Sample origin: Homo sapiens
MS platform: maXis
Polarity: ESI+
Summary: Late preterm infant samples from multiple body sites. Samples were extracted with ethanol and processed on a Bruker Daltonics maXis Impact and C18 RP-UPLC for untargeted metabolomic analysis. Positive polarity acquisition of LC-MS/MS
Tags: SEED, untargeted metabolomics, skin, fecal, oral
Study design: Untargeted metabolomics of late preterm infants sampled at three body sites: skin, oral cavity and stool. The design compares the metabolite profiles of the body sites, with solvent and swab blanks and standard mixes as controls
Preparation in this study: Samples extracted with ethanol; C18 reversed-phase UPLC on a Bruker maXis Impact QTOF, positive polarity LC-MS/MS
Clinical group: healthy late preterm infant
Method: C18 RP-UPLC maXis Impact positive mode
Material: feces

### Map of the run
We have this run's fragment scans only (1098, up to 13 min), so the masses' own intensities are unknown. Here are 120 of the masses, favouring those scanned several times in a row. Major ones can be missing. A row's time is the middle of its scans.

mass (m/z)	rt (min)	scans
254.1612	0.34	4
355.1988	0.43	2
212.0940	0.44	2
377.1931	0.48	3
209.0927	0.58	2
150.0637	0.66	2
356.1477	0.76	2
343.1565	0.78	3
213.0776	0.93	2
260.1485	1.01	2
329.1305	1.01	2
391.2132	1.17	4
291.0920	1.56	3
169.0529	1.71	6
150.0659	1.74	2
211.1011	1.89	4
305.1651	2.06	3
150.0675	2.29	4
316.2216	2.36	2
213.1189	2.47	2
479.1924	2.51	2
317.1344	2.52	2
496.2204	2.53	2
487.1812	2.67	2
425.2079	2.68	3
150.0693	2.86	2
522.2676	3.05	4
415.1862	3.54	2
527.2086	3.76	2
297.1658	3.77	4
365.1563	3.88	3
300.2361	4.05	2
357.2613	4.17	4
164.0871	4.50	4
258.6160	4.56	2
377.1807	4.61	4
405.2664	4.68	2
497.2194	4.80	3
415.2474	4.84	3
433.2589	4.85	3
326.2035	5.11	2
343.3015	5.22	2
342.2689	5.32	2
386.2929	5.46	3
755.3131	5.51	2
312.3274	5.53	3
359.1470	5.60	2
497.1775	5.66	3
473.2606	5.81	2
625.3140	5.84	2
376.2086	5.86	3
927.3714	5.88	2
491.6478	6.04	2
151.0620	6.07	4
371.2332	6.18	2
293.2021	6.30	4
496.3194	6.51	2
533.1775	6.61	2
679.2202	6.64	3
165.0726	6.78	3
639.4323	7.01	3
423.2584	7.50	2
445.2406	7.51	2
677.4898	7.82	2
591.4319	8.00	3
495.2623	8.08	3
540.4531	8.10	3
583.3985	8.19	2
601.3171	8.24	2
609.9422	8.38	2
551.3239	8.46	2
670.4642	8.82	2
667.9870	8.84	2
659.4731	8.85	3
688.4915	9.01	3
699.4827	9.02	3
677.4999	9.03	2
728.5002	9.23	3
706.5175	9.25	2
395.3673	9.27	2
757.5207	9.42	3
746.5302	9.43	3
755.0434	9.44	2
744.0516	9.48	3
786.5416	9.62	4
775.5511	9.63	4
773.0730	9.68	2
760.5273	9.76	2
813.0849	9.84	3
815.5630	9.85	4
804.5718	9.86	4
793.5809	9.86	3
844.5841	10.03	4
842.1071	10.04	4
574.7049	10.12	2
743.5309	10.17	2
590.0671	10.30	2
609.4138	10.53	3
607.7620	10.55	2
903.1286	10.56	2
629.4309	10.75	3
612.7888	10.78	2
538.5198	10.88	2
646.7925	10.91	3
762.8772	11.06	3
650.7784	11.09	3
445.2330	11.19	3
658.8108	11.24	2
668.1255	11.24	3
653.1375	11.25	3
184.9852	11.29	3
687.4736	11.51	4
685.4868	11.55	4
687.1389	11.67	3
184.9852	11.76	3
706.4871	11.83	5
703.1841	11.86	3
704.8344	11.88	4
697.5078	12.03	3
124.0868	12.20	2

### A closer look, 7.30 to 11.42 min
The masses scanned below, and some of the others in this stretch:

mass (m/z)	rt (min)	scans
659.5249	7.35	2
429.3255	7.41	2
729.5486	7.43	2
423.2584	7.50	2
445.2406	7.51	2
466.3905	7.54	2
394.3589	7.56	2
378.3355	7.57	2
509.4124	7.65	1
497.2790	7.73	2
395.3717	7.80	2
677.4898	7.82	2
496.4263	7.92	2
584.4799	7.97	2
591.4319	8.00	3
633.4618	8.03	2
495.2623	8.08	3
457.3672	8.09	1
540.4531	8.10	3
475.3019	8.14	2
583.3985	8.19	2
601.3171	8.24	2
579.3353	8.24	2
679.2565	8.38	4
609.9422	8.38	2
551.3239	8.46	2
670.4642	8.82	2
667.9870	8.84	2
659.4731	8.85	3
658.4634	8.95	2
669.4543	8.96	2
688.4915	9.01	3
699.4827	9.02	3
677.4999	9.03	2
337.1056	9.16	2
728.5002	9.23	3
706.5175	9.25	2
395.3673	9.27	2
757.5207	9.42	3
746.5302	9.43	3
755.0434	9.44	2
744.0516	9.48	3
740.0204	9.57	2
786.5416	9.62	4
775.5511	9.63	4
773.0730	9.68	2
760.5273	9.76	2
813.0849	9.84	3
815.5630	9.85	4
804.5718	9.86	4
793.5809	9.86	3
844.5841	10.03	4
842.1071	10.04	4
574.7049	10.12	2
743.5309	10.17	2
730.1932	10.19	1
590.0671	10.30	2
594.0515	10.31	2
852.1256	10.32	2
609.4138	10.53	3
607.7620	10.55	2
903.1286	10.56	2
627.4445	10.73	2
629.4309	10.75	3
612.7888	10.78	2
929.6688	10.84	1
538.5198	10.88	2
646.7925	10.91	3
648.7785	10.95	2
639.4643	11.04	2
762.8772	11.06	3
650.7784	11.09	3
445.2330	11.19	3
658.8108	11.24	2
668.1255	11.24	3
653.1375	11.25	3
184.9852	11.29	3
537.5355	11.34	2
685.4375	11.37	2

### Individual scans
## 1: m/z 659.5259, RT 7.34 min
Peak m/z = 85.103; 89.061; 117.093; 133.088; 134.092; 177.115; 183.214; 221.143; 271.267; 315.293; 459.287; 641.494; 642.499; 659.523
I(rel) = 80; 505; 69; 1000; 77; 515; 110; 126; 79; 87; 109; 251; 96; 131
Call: Fragments with one fitting formula: 117.093 C6H13O2+, 89.061 C4H9O2+, 85.103 C6H13+. Often a marker: 89.061 (polyethylene glycol unit); isomers are possible.

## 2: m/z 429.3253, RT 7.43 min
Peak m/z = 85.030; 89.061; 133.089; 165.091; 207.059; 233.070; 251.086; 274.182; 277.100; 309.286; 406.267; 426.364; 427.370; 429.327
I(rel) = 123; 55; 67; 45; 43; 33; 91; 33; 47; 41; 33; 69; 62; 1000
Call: Fragments with one fitting formula: 89.061 C4H9O2+, 85.030 C4H5O2+. Often a marker: 89.061 (polyethylene glycol unit); isomers are possible.

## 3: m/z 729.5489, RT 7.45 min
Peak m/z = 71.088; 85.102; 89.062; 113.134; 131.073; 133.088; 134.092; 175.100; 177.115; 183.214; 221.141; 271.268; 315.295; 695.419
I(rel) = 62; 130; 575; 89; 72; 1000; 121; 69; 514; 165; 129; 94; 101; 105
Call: Fragments with one fitting formula: 113.134 C8H17+, 89.062 C4H9O2+, 85.102 C6H13+. Often a marker: 89.062 (polyethylene glycol unit); isomers are possible.

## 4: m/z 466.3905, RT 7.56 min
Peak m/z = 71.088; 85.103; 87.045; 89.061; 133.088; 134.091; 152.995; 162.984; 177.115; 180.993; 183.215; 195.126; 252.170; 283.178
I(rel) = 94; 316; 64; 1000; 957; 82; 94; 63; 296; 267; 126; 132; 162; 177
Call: Ion formula probably C28H52NO4+. The call may need more than this one scan. (p = 0.52).
Peak assignments: 85.103 C6H13+; 87.045 C4H7O2+

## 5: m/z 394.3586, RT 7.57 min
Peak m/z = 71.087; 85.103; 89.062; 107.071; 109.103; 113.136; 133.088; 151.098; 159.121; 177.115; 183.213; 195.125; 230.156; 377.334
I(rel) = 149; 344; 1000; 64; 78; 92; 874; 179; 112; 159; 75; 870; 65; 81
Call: Fragments with one fitting formula: 109.103 C8H13+, 89.062 C4H9O2+, 85.103 C6H13+, 71.087 C5H11+. Often a marker: 89.062 (polyethylene glycol unit); isomers are possible.

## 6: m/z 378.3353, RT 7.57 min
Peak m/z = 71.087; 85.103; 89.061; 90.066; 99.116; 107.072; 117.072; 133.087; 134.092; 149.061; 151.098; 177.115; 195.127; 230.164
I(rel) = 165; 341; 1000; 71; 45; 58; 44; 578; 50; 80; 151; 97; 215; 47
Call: Fragments with one fitting formula: 89.061 C4H9O2+, 71.087 C5H11+. Often a marker: 89.061 (polyethylene glycol unit); isomers are possible.

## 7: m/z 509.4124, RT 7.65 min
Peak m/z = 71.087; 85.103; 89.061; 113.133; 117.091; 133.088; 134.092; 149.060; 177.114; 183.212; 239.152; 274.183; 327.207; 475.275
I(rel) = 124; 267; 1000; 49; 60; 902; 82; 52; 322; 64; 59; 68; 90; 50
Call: Ion formula probably C27H57O8+. (p = 0.52).
Chance of each structure for C27H56O8 [M+H]+: CCCCCCCCCCCCCOCCOCCOCCOCCOCCOCCOCCO (20%); CC(C)CCCCCCCCCCOCCOCCOCCOCCOCCOCCOCCO (4%); not listed (76%)
Peak assignments: 71.087 C5H11+; 85.103 C6H13+; 113.133 C8H17+; 117.091 C6H13O2+; 149.060 C9H9O2+; 183.212 C13H27+; 239.152 C10H23O6+

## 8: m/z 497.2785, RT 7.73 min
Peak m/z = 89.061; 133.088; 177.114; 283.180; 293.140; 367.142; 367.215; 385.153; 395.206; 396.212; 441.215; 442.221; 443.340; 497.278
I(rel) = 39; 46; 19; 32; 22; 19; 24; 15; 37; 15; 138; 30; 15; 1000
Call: Ion formula probably C24H42NaO9+. A better scan would help confirm this. (p = 0.68).
Peak assignments: 89.061 C4H9O2+; 133.088 C6H13O3+; 177.114 C8H17O4+; 293.140 C14H22NaO5+; 367.215 C20H31O6+; 441.215 C20H34NaO9+; 497.278 C24H42NaO9+ precursor

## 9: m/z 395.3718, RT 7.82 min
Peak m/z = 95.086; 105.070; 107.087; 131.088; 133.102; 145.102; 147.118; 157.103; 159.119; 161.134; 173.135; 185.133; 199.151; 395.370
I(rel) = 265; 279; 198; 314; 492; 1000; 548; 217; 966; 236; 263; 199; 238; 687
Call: Ion formula probably C29H47+. (p = 0.88). Likely class: Steroids and steroid derivatives. A better scan would help confirm this.
Peak assignments: 95.086 C7H11+; 105.070 C8H9+; 107.087 C8H11+; 133.102 C10H13+; 145.102 C11H13+; 147.118 C11H15+; 157.103 C12H13+; 159.119 C12H15+; 161.134 C12H17+; 173.135 C13H17+; 185.133 C14H17+; 199.151 C15H19+; 395.370 C29H47+ precursor

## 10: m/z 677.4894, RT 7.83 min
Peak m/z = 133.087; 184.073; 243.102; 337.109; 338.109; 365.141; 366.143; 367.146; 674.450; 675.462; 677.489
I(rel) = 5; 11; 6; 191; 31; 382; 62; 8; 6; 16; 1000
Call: Ion formula probably C34H70NaO11+. Another ion of the same compound would help confirm this.

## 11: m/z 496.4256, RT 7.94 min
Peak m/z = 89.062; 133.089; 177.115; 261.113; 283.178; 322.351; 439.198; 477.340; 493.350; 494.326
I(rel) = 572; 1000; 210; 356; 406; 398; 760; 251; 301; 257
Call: Ion formula probably C26H58NO7+. A better scan would help confirm this.

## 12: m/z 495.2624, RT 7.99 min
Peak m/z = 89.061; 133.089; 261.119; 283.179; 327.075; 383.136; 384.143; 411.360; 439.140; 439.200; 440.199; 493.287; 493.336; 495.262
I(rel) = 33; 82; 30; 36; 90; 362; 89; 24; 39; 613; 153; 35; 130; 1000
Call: Ion formula probably C30H40O4P+. A better scan would help confirm this.

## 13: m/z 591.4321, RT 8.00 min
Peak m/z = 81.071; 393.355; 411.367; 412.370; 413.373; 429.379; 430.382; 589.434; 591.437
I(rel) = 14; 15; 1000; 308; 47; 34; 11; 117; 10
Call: Ion formula probably C35H59O7+. A better scan would help confirm this. (p = 0.76).
Chance of each structure for C35H58O7 [M+H]+: CCC(CCC(C)C1CCC2C3C(=O)C=C4CC(OC5OC(CO)C(O)C(O)C5O)CCC4(C)C3CCC12C)C(C)C (34%); not listed (66%)
Peak assignments: 411.367 C29H47O+

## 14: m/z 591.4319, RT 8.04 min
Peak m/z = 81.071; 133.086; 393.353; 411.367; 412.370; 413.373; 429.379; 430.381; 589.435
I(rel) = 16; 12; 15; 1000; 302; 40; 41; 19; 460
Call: Likely formula C35H58O7 ([M+H]+, ion C35H59O7+). A better scan would help confirm this. (p = 0.78).
Chance of each structure for C35H58O7 [M+H]+: CCC(CCC(C)C1CCC2C3C(=O)C=C4CC(OC5OC(CO)C(O)C(O)C5O)CCC4(C)C3CCC12C)C(C)C (34%); not listed (66%)
Peak assignments: 411.367 C29H47O+; 429.379 C29H49O2+

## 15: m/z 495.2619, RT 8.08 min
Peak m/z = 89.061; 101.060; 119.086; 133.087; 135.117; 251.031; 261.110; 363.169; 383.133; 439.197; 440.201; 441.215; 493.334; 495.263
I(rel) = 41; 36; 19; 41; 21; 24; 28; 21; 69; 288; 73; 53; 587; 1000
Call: Ion formula probably C30H40O4P+. A better scan would help confirm this.

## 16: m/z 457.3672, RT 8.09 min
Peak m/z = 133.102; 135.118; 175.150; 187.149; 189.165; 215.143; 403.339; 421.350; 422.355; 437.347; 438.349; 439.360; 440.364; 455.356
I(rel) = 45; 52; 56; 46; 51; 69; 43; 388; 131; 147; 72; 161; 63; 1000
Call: Formula only (level 4): ion C30H49O3+; adduct uncertain.
Peak assignments: 133.102 C10H13+; 135.118 C10H15+; 175.150 C13H19+; 187.149 C14H19+; 189.165 C14H21+; 215.143 C15H19O+; 403.339 C30H43+; 421.350 C30H45O+; 439.360 C30H47O2+

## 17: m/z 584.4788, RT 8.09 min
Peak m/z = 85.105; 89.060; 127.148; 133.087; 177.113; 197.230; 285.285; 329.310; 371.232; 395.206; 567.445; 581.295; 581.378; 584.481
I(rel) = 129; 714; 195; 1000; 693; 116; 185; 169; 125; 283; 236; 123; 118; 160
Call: [M+NH4]+ of C30H62O9; a weak lead is CCCCCCCCCCCCCCOCCOCCOCCOCCOCCOCCOCCOCCO or something close to it. (p = 0.60). Likely class: Organooxygen compounds.
Peak assignments: 89.060 C4H9O2+; 127.148 C9H19+; 133.087 C6H13O3+; 177.113 C8H17O4+; 371.232 C16H35O9+; 567.445 C30H63O9+; 584.481 C30H66NO9+ precursor

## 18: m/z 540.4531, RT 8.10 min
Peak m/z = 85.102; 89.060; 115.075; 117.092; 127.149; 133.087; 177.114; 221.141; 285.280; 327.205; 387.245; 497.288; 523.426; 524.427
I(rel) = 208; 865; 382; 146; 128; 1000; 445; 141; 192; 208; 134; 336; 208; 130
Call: Likely formula C28H58O8 ([M+NH4]+, ion C28H62NO8+). (p = 0.87). Likely class: Organooxygen compounds. A better scan would help confirm this.
Chance of each structure for C28H58O8 [M+NH4]+: CCCCCCCCCCCCCCOCCOCCOCCOCCOCCOCCOCCO (46%); not listed (54%)
Peak assignments: 85.102 C6H13+; 115.075 C6H11O2+; 117.092 C6H13O2+; 127.149 C9H19+; 285.280 C18H37O2+; 327.205 C14H31O8+; 523.426 C28H59O8+

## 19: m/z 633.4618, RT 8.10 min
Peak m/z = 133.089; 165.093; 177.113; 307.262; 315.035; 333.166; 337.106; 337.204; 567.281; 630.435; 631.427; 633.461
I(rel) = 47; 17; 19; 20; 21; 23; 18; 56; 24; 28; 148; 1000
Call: Ion formula probably C32H66NaO10+. Another ion of the same compound would help confirm this.

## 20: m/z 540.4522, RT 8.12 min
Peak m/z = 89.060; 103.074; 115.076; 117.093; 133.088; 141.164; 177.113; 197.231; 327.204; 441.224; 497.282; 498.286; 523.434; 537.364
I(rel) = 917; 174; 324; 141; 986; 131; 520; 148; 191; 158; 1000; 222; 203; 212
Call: The ion is C28H62NO8+. (p = 0.95). Likely class: Organooxygen compounds. A better scan would help confirm this.
Peak assignments: 103.074 C5H11O2+; 115.076 C6H11O2+; 117.093 C6H13O2+; 141.164 C10H21+; 327.204 C14H31O8+

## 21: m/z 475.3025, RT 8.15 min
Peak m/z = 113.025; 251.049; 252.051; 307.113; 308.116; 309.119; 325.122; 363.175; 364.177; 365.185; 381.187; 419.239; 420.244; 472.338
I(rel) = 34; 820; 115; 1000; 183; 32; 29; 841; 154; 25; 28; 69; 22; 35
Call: Likely formula C28H43O4P ([M+H]+, ion C28H44O4P+). (p = 0.90). Likely class: Organic phosphoric acids and derivatives.
Peak assignments: 307.113 C16H20O4P+; 363.175 C20H28O4P+; 419.239 C24H36O4P+

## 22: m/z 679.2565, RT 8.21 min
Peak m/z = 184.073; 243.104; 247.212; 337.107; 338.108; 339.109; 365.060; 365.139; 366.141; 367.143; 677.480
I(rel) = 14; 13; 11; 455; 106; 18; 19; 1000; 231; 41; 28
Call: Tentative formulas, best first: C33H43O15+ 0.29; C40H39O10+ 0.08.

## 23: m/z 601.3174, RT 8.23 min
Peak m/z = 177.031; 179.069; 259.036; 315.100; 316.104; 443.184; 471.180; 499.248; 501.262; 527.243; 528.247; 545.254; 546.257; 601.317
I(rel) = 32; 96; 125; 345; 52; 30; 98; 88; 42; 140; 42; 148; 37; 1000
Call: Likely formula C28H51O10P ([M+Na]+, ion C28H51NaO10P+). A better scan would help confirm this. (p = 0.77).
Peak assignments: 443.184 C19H33NaO8P+; 471.180 C20H33NaO9P+; 527.243 C24H41NaO9P+; 545.254 C24H43NaO10P+; 601.317 C28H51NaO10P+ precursor

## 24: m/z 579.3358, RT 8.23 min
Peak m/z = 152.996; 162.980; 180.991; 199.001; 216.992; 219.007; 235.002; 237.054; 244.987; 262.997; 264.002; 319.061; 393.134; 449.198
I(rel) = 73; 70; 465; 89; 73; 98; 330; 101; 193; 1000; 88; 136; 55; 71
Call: Elutes with scan 23, and together they fit one molecule, C28H51O10P, as [M+Na]+ there and [M+H]+ here. The ion is then C28H52O10P+.

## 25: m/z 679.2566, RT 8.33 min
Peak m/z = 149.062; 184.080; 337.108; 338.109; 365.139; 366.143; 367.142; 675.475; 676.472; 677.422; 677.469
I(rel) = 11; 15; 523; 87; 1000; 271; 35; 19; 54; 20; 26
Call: Tentative formulas, best first: C33H43O15+ 0.32; C40H39O10+ 0.10.

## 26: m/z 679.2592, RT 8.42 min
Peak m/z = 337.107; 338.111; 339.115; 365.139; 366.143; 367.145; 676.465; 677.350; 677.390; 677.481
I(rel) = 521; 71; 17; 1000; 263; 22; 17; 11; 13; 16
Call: Tentative formulas, best first: C33H43O15+ 0.39.

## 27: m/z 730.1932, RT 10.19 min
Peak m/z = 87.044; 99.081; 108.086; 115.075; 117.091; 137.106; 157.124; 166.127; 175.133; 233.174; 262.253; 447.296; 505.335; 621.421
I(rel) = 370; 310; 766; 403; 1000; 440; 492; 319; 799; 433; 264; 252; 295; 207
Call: Fragments with one fitting formula: 87.044 C4H7O2+.

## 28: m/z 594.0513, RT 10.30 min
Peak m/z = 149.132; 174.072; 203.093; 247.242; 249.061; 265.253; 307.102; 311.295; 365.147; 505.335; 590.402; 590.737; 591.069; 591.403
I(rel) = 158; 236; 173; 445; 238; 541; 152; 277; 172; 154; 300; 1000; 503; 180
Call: No confident match or formula.

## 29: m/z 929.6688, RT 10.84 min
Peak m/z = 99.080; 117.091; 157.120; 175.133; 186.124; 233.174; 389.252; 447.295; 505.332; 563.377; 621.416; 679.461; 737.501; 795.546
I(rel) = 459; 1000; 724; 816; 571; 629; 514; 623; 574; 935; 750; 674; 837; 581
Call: No annotation.

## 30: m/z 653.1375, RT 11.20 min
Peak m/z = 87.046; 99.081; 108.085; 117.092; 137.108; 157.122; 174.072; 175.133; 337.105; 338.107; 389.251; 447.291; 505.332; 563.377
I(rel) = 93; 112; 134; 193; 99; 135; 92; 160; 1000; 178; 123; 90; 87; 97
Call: Fragments with one fitting formula: 137.108 C8H13N2+, 87.046 C4H7O2+.

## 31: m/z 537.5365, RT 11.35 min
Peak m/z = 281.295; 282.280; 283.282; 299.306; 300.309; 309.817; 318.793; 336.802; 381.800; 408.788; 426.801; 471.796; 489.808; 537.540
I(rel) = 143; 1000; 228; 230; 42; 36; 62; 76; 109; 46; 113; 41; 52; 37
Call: [M+H]+ of C34H68N2O2; a weak lead is N-[2-(hexadecanoylamino)ethyl]hexadecanamide, CCCCCCCCCCCCCCCC(=O)NCCNC(=O)CCCCCCCCCCCCCCC or something close to it. (p = 0.66). Likely class: Fatty Acyls.
Peak assignments: 281.295 C18H37N2+; 282.280 C18H36NO+; 299.306 C18H39N2O+; 537.540 C34H69N2O2+ precursor

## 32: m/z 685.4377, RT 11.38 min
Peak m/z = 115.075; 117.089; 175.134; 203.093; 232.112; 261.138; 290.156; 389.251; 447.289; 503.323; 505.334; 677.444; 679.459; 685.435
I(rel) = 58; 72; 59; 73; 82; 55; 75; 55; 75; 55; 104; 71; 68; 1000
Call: Ion formula probably C42H63NaO4P+. Another ion of the same compound would help confirm this.

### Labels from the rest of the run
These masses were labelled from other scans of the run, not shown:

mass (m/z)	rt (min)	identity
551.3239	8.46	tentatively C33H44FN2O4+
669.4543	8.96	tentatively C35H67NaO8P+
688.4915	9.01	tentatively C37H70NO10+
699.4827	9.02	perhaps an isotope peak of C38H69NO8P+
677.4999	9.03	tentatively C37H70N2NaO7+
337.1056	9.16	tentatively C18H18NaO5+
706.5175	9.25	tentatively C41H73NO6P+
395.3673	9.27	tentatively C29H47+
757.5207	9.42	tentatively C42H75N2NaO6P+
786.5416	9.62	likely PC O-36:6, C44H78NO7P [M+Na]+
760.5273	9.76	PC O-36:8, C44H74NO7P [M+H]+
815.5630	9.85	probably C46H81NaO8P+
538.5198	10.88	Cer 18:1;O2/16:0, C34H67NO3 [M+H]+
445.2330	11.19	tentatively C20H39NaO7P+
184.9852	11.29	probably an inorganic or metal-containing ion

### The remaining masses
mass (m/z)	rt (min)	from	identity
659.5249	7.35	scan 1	unknown
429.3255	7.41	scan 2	unknown
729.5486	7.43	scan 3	unknown
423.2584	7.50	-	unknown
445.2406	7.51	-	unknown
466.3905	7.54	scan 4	tentatively C28H52NO4+
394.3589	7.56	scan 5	unknown
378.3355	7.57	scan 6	unknown
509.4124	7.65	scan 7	tentatively C27H57O8+
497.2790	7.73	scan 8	tentatively C24H42NaO9+
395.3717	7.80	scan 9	tentatively C29H47+
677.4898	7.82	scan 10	tentatively C34H70NaO11+
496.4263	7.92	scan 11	tentatively C26H58NO7+
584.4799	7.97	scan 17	tentatively CCCCCCCCCCCCCCOCCOCCOCCOCCOCCOCCOCCOCCO or an isomer, C30H62O9 [M+NH4]+, usually a lab contaminant
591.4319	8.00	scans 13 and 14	probably C35H58O7 [M+H]+
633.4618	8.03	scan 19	tentatively C32H66NaO10+
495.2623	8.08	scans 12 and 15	tentatively C30H40O4P+
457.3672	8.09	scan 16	C30H49O3+
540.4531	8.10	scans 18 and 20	probably C28H58O8 [M+NH4]+
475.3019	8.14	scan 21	probably C28H43O4P [M+H]+
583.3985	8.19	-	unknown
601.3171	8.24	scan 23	probably C28H51O10P [M+Na]+
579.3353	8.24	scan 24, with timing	probably [M+H]+ of the molecule that gives 601.3171 (C28H51O10P)
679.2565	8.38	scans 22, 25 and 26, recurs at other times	unknown (perhaps background, or a peak's tail)
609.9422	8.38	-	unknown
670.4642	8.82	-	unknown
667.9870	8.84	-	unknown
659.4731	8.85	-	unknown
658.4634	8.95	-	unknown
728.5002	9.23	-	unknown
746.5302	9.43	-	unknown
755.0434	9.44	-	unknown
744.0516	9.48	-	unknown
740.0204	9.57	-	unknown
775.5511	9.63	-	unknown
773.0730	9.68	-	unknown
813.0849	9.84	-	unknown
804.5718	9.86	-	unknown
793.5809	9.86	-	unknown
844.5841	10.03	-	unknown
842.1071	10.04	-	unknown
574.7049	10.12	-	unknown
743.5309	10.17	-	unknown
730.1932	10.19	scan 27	unknown
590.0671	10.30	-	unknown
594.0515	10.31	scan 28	unknown
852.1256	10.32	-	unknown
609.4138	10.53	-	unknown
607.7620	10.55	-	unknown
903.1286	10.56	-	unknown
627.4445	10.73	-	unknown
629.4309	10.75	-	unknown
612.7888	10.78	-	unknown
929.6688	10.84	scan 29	unknown
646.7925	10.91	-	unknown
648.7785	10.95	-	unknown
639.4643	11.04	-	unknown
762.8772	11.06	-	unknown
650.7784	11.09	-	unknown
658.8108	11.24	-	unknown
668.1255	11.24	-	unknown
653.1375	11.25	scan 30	unknown
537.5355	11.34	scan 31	tentatively N-[2-(hexadecanoylamino)ethyl]hexadecanamide or an isomer, C34H68N2O2 [M+H]+, usually a lab contaminant
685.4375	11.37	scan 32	tentatively C42H63NaO4P+

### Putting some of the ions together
- At 8.24 min, 2 masses probably come from one molecule, C28H51O10P: 601.3171 [M+Na]+ and 579.3353 [M+H]+.